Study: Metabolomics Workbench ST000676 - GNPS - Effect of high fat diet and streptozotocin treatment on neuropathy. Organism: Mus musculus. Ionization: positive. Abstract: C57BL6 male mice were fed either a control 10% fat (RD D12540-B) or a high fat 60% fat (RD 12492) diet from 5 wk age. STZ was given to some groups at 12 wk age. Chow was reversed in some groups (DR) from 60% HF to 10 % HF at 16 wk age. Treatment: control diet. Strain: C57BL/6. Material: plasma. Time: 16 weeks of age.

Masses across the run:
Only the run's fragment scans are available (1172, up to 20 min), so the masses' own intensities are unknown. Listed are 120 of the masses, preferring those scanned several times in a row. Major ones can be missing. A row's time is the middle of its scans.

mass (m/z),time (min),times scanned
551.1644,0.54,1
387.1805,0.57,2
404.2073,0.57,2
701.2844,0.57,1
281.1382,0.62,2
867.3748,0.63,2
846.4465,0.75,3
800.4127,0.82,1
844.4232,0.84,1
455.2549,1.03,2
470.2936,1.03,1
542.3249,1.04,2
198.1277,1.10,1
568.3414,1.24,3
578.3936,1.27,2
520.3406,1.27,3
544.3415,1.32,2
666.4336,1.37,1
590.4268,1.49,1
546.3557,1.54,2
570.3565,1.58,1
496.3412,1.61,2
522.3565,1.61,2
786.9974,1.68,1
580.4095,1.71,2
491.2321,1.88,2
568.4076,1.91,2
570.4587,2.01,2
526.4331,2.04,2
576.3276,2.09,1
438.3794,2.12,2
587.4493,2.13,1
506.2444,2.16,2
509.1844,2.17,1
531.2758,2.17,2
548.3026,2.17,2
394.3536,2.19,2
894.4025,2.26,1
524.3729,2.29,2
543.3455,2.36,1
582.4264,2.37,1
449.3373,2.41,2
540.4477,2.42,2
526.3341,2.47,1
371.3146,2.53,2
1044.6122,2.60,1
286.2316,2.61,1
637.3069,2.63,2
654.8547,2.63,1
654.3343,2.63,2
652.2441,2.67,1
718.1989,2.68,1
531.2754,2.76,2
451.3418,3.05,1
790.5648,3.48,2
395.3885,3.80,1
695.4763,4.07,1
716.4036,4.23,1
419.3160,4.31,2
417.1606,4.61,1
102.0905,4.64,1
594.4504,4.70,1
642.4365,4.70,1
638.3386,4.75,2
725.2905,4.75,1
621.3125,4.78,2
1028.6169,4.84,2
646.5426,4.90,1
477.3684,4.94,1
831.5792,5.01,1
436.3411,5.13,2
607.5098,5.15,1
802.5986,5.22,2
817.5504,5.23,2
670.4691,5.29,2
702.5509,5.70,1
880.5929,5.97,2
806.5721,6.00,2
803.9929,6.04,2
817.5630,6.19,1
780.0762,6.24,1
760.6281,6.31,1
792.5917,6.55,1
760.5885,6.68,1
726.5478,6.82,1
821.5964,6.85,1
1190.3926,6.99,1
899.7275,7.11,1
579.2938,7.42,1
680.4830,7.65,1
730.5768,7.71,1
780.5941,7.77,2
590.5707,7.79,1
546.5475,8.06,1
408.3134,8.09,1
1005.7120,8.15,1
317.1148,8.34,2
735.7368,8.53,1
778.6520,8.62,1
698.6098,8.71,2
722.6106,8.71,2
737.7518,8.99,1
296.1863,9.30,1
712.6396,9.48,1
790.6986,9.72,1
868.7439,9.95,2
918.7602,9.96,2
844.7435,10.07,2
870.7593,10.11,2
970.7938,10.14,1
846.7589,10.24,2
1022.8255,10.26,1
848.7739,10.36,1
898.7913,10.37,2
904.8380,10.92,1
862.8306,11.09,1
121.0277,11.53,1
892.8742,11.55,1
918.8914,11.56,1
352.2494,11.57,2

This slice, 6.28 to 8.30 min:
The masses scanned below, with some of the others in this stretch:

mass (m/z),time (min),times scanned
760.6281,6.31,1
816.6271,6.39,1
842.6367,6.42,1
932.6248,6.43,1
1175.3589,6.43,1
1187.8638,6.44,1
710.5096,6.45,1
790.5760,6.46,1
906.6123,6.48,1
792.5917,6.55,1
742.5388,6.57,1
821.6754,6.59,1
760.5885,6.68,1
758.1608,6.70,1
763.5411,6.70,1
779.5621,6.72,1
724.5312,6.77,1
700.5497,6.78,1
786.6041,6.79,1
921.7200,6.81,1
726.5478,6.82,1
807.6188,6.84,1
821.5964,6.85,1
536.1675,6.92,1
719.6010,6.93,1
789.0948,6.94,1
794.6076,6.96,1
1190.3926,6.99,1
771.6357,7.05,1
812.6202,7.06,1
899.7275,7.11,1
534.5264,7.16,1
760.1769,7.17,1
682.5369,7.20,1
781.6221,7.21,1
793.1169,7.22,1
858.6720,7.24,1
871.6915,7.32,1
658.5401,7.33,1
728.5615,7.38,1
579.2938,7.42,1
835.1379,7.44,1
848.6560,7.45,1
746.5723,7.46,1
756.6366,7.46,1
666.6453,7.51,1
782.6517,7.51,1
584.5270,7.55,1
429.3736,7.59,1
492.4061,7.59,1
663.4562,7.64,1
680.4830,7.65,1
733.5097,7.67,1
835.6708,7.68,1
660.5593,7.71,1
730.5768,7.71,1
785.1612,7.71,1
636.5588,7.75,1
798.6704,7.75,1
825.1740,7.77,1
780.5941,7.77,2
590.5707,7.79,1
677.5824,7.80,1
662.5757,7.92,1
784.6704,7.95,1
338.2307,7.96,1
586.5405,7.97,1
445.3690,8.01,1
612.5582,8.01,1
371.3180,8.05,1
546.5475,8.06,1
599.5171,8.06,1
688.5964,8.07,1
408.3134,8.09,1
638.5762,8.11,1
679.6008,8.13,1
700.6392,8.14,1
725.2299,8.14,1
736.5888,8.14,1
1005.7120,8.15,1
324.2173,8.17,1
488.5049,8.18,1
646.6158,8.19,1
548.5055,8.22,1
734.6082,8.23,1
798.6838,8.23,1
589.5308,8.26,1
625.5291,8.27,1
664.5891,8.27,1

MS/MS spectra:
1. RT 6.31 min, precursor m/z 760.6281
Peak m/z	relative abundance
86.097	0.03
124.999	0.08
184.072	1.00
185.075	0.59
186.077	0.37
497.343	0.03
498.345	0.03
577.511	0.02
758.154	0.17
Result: Lipid: PC O-35:1 (C43H86NO7P, [M+H]+).
Annotated peaks: 186.077 = C8H12NO4+ | 184.072 = C5H15NO4P+ | 124.999 = C2H6O4P+

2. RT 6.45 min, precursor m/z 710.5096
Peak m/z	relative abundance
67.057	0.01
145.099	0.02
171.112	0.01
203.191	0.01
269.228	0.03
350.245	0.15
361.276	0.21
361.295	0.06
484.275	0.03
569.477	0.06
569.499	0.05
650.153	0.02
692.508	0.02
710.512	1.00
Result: The ion is C40H73NO7P+. Confidence 0.99. Likely class: Glycerophospholipids.
Annotated peaks: 710.512 = precursor | 269.228 = C20H29+

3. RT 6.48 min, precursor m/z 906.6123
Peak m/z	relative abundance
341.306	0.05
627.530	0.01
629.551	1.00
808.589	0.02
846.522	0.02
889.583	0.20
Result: PI 38:3, C47H85O13P, [M+NH4]+; phosphatidylinositol by its class-specific fragments. Sum composition; the individual chains are not resolved.
Annotated peaks: 889.583 = C47H86O13P+ (loss of NH3) | 629.551 = C41H73O4+ | 341.306 = C21H41O3+

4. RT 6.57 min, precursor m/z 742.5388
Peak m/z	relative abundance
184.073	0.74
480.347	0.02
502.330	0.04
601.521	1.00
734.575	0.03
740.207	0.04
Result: The ion is C41H77NO8P+. Confidence 0.98.
Annotated peaks: 601.521 = C39H69O4+ | 184.073 = C5H15NO4P+

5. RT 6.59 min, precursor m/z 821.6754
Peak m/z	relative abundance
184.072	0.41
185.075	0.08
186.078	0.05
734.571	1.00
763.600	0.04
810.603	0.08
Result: The ion is C45H94N2O8P+. Confidence 0.97.
Annotated peaks: 763.600 = C41H84N2O8P+ (loss of C4H10) | 734.571 = C40H81NO8P+ (loss of C5H13N) | 184.072 = C5H15NO4P+

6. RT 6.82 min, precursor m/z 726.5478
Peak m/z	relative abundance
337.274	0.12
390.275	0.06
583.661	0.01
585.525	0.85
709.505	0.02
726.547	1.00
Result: The ion is C41H77NO7P+. Confidence 0.99.
Annotated peaks: 726.547 = precursor | 585.525 = C39H69O3+ | 337.274 = C21H37O3+

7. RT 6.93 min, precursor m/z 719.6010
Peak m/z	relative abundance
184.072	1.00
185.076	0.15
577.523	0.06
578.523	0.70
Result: [M+H]+ of SM 35:0;O2, C40H83N2O6P. Confidence 1.00.
Annotated peaks: 578.523 = C33H73NO4P+ | 184.072 = C5H15NO4P+

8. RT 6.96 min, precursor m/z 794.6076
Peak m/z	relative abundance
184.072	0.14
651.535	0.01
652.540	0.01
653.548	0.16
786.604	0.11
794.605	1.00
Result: ether phosphatidylcholine; PC O-38:5; C46H84NO7P; [M+H]+.
Annotated peaks: 794.605 = precursor | 652.540 = C39H75NO4P+ | 184.072 = C5H15NO4P+

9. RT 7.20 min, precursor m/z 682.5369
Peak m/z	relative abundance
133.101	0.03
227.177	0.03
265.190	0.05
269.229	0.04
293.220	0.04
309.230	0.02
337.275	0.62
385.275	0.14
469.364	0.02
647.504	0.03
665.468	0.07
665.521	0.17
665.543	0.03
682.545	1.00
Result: The ion is C43H72NO5+. Confidence 1.00. Likely class: Glycerolipids.
Annotated peaks: 682.545 = precursor | 647.504 = C43H67O4+ (loss of H2O + NH3) | 385.275 = C25H37O3+ | 227.177 = C17H23+ | 133.101 = C10H13+

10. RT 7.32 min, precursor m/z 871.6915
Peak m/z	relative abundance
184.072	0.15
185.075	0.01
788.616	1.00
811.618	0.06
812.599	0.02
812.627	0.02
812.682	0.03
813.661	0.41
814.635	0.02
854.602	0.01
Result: Ion formula probably C49H96N2O8P+.
Annotated peaks: 811.618 = C47H88O8P+ (loss of C2H8N2) | 788.616 = C44H87NO8P+ (loss of C5H9N) | 184.072 = C5H15NO4P+

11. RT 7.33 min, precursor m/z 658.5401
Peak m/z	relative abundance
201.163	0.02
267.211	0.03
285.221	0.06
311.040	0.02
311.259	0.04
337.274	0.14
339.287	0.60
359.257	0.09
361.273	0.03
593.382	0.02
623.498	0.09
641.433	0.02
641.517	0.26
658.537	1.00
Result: diacylglycerol; DG 18:1_20:5; C41H68O5; [M+NH4]+. Double-bond positions are not determined.
Annotated peaks: 658.537 = precursor | 641.517 = C41H69O5+ (loss of NH3) | 623.498 = C41H67O4+ (loss of H2O + NH3) | 361.273 = C23H37O3+ | 359.257 = C23H35O3+ | 339.287 = C21H39O3+ | 337.274 = C21H37O3+ | 311.259 = C19H35O3+ | 285.221 = C20H29O+ | 267.211 = C20H27+

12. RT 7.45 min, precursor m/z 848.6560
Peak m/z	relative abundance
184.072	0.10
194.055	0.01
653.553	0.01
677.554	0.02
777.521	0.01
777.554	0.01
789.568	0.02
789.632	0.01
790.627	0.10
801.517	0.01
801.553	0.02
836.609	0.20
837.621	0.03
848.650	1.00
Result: Ion formula probably C50H91NO7P+.

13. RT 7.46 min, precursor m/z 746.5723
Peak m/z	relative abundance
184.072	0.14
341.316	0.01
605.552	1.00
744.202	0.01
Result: The ion is C41H81NO8P+. Confidence 0.96.
Annotated peaks: 605.552 = C39H73O4+ | 184.072 = C5H15NO4P+

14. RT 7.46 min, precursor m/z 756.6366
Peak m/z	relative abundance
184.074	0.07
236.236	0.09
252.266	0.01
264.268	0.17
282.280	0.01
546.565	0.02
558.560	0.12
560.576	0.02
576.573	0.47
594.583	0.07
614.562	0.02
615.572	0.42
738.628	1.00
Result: Likely formula C44H85NO8 ([M+H]+, ion C44H86NO8+). Confidence 0.99.
Annotated peaks: 738.628 = C44H84NO7+ (loss of H2O) | 615.572 = C41H75O3+ | 594.583 = C38H76NO3+ | 576.573 = C38H74NO2+ | 558.560 = C38H72NO+ | 264.268 = C18H34N+ | 236.236 = C16H30N+

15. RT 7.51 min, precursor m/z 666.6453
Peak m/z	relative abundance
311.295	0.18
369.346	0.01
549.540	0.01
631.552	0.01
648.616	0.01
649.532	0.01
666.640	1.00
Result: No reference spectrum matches. Ranked ion formulas (unconfirmed): C42H84NO4+ 0.35.

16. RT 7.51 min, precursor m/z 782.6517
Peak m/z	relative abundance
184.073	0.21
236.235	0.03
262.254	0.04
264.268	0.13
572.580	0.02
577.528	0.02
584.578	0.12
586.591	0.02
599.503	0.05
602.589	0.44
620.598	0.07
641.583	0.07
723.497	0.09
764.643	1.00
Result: Likely formula C46H87NO8 ([M+H]+, ion C46H88NO8+). Confidence 0.99. Likely class: Sphingolipids.
Annotated peaks: 764.643 = C46H86NO7+ (loss of H2O) | 641.583 = C43H77O3+ | 620.598 = C40H78NO3+ | 602.589 = C40H76NO2+ | 584.578 = C40H74NO+ | 264.268 = C18H34N+ | 262.254 = C18H32N+

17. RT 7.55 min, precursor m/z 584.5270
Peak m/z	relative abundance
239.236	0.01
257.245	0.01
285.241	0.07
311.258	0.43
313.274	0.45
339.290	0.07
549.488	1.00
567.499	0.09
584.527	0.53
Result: Fragments are those of a diacylglycerol. Mass fits DG 16:0_16:1, C35H66O5, as [M+NH4]+. Chain lengths come from the fragments; sn-positions and double-bond positions are open.
Annotated peaks: 584.527 = precursor | 567.499 = C35H67O5+ (loss of NH3) | 549.488 = C35H65O4+ (loss of H2O + NH3) | 339.290 = C21H39O3+ | 313.274 = C19H37O3+ | 311.258 = C19H35O3+ | 285.241 = C17H33O3+

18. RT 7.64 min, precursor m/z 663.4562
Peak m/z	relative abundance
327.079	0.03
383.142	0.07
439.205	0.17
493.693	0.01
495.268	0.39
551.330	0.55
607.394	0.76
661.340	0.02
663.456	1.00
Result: [M+H]+, C42H63O4P, CC(C)(C)c1ccc(OP(=O)(Oc2ccc(C(C)(C)C)cc2C(C)(C)C)Oc2ccc(C(C)(C)C)cc2C(C)(C)C)c(C(C)(C)C)c1, Tris(2,4-di-tert-butylphenyl)phosphate [level 2] No standard was run, so an isomer is possible.
Annotated peaks: 663.456 = precursor | 607.394 = C38H56O4P+ (loss of C4H8) | 551.330 = C34H48O4P+ | 495.268 = C30H40O4P+ | 439.205 = C26H32O4P+ | 383.142 = C22H24O4P+

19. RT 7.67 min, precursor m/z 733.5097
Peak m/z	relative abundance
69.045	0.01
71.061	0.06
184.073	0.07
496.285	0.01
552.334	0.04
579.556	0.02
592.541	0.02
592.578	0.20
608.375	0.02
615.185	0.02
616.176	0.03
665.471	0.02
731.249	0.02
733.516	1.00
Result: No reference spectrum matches. No confident formula. Fragments with one fitting formula: 71.061 C3H7N2+, 69.045 C3H5N2+.

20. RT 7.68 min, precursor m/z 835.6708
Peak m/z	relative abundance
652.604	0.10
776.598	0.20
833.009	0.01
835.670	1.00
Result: [M+Na]+ of SM 42:2;O2, C47H93N2O6P. Confidence 0.99.

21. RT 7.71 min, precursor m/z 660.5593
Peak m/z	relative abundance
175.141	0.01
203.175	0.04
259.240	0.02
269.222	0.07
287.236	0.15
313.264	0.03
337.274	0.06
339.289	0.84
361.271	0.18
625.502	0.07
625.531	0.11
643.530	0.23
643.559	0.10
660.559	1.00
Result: Likely formula C41H70O5 ([M+NH4]+, ion C41H74NO5+). Confidence 0.96. Likely class: Glycerolipids.
Annotated peaks: 660.559 = precursor | 643.530 = C41H71O5+ (loss of NH3) | 361.271 = C23H37O3+ | 339.289 = C21H39O3+ | 337.274 = C21H37O3+ | 287.236 = C20H31O+

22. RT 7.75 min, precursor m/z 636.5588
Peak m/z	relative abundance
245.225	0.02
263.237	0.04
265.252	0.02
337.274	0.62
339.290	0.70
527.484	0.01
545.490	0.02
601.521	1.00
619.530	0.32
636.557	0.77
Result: DG 18:1_18:2, C39H70O5, [M+NH4]+; diacylglycerol by its class-specific fragments.
Annotated peaks: 636.557 = precursor | 619.530 = C39H71O5+ (loss of NH3) | 601.521 = C39H69O4+ (loss of H2O + NH3) | 339.290 = C21H39O3+ | 337.274 = C21H37O3+

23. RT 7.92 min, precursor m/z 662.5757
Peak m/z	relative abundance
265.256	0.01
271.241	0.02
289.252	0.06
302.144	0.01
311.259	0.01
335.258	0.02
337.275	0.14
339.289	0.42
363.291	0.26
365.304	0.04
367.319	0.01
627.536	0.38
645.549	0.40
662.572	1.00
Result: The ion is C41H76NO5+. Confidence 0.99.
Annotated peaks: 662.572 = precursor | 645.549 = C41H73O5+ (loss of NH3) | 627.536 = C41H71O4+ (loss of H2O + NH3) | 365.304 = C23H41O3+ | 339.289 = C21H39O3+ | 337.275 = C21H37O3+ | 335.258 = C21H35O3+ | 289.252 = C20H33O+ | 271.241 = C20H31+

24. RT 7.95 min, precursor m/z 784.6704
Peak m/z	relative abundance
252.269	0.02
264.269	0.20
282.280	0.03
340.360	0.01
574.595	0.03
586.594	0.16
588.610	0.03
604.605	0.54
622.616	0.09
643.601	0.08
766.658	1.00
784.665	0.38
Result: Likely formula C46H89NO8 ([M+H]+, ion C46H90NO8+). Confidence 1.00.
Annotated peaks: 784.665 = precursor | 766.658 = C46H88NO7+ (loss of H2O) | 643.601 = C43H79O3+ | 622.616 = C40H80NO3+ | 604.605 = C40H78NO2+ | 586.594 = C40H76NO+ | 264.269 = C18H34N+

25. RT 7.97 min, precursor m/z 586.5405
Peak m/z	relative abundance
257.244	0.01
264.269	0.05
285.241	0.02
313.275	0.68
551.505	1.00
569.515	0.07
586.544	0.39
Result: Lipid: DG 16:0_16:0 (C35H68O5, [M+NH4]+).
Annotated peaks: 586.544 = precursor | 569.515 = C35H69O5+ (loss of NH3) | 551.505 = C35H67O4+ (loss of H2O + NH3) | 313.275 = C19H37O3+ | 264.269 = C18H34N+

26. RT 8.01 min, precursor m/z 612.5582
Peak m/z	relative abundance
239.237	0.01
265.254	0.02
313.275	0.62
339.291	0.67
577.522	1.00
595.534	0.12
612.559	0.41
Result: diacylglycerol; DG 16:0_18:1; C37H70O5; [M+NH4]+.
Annotated peaks: 612.559 = precursor | 577.522 = C37H69O4+ (loss of H2O + NH3) | 339.291 = C21H39O3+ | 313.275 = C19H37O3+

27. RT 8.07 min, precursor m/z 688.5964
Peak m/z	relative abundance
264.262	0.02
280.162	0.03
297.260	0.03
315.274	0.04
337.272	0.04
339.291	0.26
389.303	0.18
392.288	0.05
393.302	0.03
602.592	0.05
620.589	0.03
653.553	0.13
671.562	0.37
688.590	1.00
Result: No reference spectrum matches. No confident formula. Neutral losses: NH3 to 671.562, H2O + NH3 to 653.553, C3H2O3 to 602.592.

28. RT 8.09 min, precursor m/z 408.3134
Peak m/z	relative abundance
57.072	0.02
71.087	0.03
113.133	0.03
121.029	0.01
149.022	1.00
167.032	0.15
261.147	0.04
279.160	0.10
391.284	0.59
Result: Likely formula C24H38O4 ([M+NH4]+, ion C24H42NO4+). Confidence 0.96. Likely class: Benzene and substituted derivatives.
Annotated peaks: 391.284 = C24H39O4+ (loss of NH3) | 279.160 = C16H23O4+ | 167.032 = C8H7O4+ | 149.022 = C8H5O3+

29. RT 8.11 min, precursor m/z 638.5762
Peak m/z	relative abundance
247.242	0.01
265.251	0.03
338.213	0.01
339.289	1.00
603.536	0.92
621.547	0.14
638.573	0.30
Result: Lipid: DG 18:1_18:1 (C39H72O5, [M+NH4]+). Chain lengths come from the fragments; sn-positions and double-bond positions are open.
Annotated peaks: 638.573 = precursor | 621.547 = C39H73O5+ (loss of NH3) | 603.536 = C39H71O4+ (loss of H2O + NH3) | 339.289 = C21H39O3+

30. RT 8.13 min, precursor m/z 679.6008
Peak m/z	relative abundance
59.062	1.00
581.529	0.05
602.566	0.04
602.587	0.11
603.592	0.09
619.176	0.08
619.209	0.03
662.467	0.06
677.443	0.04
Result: The ion is C41H79N2O5+. Another ion of the same compound would help confirm this. Confidence 0.93.
Annotated peaks: 602.587 = C40H76NO2+ (loss of CH3NO3) | 602.566 = C36H76NO5+ (loss of C5H3N) | 59.062 = C2H7N2+

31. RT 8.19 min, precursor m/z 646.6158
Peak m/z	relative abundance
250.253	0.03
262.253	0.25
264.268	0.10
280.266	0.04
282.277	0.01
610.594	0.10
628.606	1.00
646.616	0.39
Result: Likely formula C42H79NO3 ([M+H]+, ion C42H80NO3+). Confidence 0.99.
Annotated peaks: 646.616 = precursor | 628.606 = C42H78NO2+ (loss of H2O) | 610.594 = C42H76NO+ (loss of 2 H2O) | 264.268 = C18H34N+ | 262.253 = C18H32N+

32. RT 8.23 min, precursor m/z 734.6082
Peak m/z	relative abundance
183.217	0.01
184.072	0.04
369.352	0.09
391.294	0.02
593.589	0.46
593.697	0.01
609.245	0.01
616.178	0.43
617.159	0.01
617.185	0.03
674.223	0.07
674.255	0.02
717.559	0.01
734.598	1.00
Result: The ion is C41H85NO7P+. Confidence 0.98.
Annotated peaks: 734.598 = precursor | 593.589 = C39H77O3+ | 369.352 = C27H45+ | 184.072 = C5H15NO4P+

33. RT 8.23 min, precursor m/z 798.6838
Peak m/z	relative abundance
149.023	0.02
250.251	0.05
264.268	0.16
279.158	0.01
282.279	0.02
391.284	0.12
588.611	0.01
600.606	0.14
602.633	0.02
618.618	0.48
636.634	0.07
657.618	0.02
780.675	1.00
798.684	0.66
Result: Likely formula C47H91NO8 ([M+H]+, ion C47H92NO8+). Confidence 1.00. Likely class: Sphingolipids.
Annotated peaks: 798.684 = precursor | 780.675 = C47H90NO7+ (loss of H2O) | 618.618 = C41H80NO2+ | 600.606 = C41H78NO+ | 391.284 = C24H39O4+ | 264.268 = C18H34N+ | 250.251 = C17H32N+

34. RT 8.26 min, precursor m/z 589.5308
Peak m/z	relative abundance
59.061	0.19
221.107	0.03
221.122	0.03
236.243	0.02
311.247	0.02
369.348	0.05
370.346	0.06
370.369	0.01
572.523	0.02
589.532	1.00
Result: The ion is C37H69N2O3+. Another ion of the same compound would help confirm this. Confidence 0.93.
Annotated peaks: 589.532 = precursor | 370.346 = C26H44N+ | 311.247 = C21H31N2+ | 59.061 = C2H7N2+

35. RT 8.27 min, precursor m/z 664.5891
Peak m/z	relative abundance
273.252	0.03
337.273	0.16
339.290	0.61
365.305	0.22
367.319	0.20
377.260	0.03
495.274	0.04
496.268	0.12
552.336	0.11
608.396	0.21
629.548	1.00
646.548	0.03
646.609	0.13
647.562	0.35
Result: DG 38:3, C41H74O5, [M+NH4]+; diacylglycerol by its class-specific fragments. Sum composition; the individual chains are not resolved.
Annotated peaks: 647.562 = C41H75O5+ (loss of NH3) | 629.548 = C41H73O4+ (loss of H2O + NH3) | 367.319 = C23H43O3+ | 365.305 = C23H41O3+ | 339.290 = C21H39O3+ | 337.273 = C21H37O3+

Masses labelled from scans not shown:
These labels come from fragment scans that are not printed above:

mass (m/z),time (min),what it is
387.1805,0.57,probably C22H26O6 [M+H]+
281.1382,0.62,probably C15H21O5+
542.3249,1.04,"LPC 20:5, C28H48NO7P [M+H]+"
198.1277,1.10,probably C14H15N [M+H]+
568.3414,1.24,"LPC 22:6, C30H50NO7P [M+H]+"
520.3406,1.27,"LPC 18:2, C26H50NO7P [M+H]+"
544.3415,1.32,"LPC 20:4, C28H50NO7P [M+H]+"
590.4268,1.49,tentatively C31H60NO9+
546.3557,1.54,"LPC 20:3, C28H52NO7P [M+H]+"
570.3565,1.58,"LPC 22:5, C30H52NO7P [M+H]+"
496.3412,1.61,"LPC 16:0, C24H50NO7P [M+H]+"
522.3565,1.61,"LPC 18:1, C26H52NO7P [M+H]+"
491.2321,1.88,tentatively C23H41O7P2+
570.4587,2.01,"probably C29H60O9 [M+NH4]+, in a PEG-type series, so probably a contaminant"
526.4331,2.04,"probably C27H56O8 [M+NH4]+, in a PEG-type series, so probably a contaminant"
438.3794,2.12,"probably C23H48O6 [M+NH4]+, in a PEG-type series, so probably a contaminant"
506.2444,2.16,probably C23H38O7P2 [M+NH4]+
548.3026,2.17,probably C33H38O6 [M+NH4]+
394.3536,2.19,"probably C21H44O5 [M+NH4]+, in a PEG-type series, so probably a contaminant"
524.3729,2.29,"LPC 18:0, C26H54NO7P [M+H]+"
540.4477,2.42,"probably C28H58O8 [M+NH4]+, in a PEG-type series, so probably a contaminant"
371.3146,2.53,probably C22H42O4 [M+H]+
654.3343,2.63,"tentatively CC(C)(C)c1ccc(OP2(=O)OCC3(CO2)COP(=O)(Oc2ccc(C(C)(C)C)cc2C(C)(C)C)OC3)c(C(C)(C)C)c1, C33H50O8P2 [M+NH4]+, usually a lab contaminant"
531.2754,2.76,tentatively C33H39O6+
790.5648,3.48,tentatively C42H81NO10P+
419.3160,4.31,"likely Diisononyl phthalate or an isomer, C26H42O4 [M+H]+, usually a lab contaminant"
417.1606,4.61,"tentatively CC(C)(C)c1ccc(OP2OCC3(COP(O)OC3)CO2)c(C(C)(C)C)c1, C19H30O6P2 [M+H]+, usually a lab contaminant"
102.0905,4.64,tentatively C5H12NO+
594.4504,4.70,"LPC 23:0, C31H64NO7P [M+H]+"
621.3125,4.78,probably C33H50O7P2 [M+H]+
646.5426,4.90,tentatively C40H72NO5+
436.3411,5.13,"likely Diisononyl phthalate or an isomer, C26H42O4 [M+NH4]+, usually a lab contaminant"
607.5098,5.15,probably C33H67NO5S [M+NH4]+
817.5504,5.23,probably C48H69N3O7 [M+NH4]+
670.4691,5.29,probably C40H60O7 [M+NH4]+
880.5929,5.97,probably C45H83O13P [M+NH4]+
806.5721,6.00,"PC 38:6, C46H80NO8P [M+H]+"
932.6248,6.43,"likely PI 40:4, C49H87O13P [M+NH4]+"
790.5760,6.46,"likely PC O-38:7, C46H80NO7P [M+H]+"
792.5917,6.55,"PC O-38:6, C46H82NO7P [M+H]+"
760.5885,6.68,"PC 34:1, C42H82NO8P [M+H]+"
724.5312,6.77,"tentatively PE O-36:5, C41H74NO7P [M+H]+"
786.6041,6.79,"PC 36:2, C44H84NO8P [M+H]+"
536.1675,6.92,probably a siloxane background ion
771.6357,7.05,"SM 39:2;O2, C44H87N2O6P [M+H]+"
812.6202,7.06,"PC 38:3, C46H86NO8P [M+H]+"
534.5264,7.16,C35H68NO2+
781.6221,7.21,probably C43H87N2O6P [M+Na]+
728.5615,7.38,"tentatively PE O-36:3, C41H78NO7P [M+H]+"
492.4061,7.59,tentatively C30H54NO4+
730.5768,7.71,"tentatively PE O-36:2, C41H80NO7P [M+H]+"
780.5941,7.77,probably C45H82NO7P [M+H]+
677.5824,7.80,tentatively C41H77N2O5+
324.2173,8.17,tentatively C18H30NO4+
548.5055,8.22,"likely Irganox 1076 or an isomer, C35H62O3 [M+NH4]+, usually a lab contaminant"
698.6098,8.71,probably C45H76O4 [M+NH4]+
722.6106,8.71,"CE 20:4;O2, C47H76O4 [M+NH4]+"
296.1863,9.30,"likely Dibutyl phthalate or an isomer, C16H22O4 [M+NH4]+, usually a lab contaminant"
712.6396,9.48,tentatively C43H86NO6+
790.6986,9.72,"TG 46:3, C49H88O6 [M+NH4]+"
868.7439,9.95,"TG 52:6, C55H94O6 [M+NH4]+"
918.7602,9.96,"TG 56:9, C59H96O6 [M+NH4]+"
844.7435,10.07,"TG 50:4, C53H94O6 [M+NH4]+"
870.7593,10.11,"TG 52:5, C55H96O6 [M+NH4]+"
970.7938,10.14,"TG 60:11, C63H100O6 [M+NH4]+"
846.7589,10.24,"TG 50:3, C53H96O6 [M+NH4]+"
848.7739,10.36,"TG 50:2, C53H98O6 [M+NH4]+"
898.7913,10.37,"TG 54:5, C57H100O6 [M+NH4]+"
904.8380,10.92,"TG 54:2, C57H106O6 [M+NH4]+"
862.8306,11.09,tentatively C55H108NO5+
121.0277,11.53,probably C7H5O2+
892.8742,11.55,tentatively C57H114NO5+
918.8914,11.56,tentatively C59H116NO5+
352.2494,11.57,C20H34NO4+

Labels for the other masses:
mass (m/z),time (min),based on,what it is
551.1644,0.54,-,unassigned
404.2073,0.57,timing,probably [M+NH4]+ of the molecule that gives 387.1805 (C22H26O6)
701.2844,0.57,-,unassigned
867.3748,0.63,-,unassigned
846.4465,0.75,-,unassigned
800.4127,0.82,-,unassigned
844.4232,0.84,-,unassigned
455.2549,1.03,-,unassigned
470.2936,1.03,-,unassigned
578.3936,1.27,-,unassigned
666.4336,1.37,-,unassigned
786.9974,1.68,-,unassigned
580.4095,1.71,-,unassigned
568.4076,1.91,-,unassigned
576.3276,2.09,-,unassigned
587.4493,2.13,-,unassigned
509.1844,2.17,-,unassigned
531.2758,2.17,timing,probably [M+H]+ of the molecule that gives 548.3026 (C33H38O6)
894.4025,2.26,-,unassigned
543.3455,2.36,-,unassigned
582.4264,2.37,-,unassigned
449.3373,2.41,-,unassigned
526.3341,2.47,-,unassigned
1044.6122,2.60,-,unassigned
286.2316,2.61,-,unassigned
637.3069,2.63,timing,"probably [M+H]+ of the molecule that gives 654.3343 (C33H50O8P2), usually a lab contaminant"
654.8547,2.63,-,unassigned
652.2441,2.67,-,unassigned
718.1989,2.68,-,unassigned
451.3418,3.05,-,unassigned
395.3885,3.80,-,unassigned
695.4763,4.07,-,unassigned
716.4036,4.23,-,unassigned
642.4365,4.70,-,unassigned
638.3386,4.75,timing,probably [M+NH4]+ of the molecule that gives 621.3125 (C33H50O7P2)
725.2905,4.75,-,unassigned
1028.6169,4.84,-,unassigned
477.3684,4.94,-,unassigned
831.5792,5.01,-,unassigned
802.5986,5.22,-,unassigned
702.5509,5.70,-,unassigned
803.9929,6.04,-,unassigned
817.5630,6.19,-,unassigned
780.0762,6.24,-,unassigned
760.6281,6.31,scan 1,"PC O-35:1, C43H86NO7P [M+H]+"
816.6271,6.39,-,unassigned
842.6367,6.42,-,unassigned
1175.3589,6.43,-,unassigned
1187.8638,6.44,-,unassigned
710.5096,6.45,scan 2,C40H73NO7P+
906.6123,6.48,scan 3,"PI 38:3, C47H85O13P [M+NH4]+"
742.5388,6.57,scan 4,C41H77NO8P+
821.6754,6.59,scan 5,C45H94N2O8P+
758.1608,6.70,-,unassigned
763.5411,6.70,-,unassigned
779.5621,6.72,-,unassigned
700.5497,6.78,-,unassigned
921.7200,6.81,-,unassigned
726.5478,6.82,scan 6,C41H77NO7P+
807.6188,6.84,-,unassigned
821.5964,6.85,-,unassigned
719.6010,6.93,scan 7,"SM 35:0;O2, C40H83N2O6P [M+H]+"
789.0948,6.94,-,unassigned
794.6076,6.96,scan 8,"PC O-38:5, C46H84NO7P [M+H]+"
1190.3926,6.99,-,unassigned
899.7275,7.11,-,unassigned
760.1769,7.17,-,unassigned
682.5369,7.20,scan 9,C43H72NO5+
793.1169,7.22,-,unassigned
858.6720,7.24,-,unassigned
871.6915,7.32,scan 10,tentatively C49H96N2O8P+
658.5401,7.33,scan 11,"DG 18:1_20:5, C41H68O5 [M+NH4]+"
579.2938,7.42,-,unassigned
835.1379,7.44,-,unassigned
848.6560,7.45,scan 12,tentatively C50H91NO7P+
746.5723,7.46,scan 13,C41H81NO8P+
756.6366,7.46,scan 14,probably C44H85NO8 [M+H]+
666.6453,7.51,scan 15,unassigned
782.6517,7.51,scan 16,probably C46H87NO8 [M+H]+
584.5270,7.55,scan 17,"DG 16:0_16:1, C35H66O5 [M+NH4]+"
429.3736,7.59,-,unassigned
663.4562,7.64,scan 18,"putatively Tris(2,4-di-tert-butylphenyl)phosphate, C42H63O4P [M+H]+, usually a lab contaminant"
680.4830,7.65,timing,"probably [M+NH4]+ of the molecule that gives 663.4562 (putatively Tris(2,4-di-tert-butylphenyl)phosphate), usually a lab contaminant"
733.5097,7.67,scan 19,unassigned
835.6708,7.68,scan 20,"SM 42:2;O2, C47H93N2O6P [M+Na]+"
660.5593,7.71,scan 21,probably C41H70O5 [M+NH4]+
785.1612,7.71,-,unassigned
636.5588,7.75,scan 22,"DG 18:1_18:2, C39H70O5 [M+NH4]+"
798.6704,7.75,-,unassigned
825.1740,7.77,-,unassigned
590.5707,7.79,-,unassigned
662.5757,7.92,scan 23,C41H76NO5+
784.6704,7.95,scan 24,probably C46H89NO8 [M+H]+
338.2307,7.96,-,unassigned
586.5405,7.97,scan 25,"DG 16:0_16:0, C35H68O5 [M+NH4]+"
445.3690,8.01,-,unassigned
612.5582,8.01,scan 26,"DG 16:0_18:1, C37H70O5 [M+NH4]+"
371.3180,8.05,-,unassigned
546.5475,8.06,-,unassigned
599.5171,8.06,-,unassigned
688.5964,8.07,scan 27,unassigned
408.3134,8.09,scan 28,probably C24H38O4 [M+NH4]+
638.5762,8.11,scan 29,"DG 18:1_18:1, C39H72O5 [M+NH4]+"
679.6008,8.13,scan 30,probably C41H79N2O5+
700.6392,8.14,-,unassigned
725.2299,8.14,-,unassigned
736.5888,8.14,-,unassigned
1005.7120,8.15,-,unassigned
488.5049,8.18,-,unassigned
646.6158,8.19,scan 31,probably C42H79NO3 [M+H]+
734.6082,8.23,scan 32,C41H85NO7P+
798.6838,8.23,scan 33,probably C47H91NO8 [M+H]+
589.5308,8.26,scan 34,probably C37H69N2O3+
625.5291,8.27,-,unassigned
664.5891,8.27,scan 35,"DG 38:3, C41H74O5 [M+NH4]+"
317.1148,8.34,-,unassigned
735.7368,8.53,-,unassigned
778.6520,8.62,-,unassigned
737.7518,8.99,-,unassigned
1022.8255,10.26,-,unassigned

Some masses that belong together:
- At 0.57 min, 2 masses probably come from one molecule, C22H26O6: 387.1805 [M+H]+ and 404.2073 [M+NH4]+.
- At 2.17 min, 2 masses probably come from one molecule, C33H38O6: 548.3026 [M+NH4]+ and 531.2758 [M+H]+.
- At 2.63 min, 2 masses probably come from one molecule, tentatively CC(C)(C)c1ccc(OP2(=O)OCC3(CO2)COP(=O)(Oc2ccc(C(C)(C)C)cc2C(C)(C)C)OC3)c(C(C)(C)C)c1 (C33H50O8P2), usually a lab contaminant: 654.3343 [M+NH4]+ and 637.3069 [M+H]+.
- At 4.78 min, 2 masses probably come from one molecule, C33H50O7P2: 621.3125 [M+H]+ and 638.3386 [M+NH4]+.
- At 7.64 min, 2 masses probably come from one molecule, putatively Tris(2,4-di-tert-butylphenyl)phosphate (C42H63O4P), usually a lab contaminant: 663.4562 [M+H]+ and 680.4830 [M+NH4]+.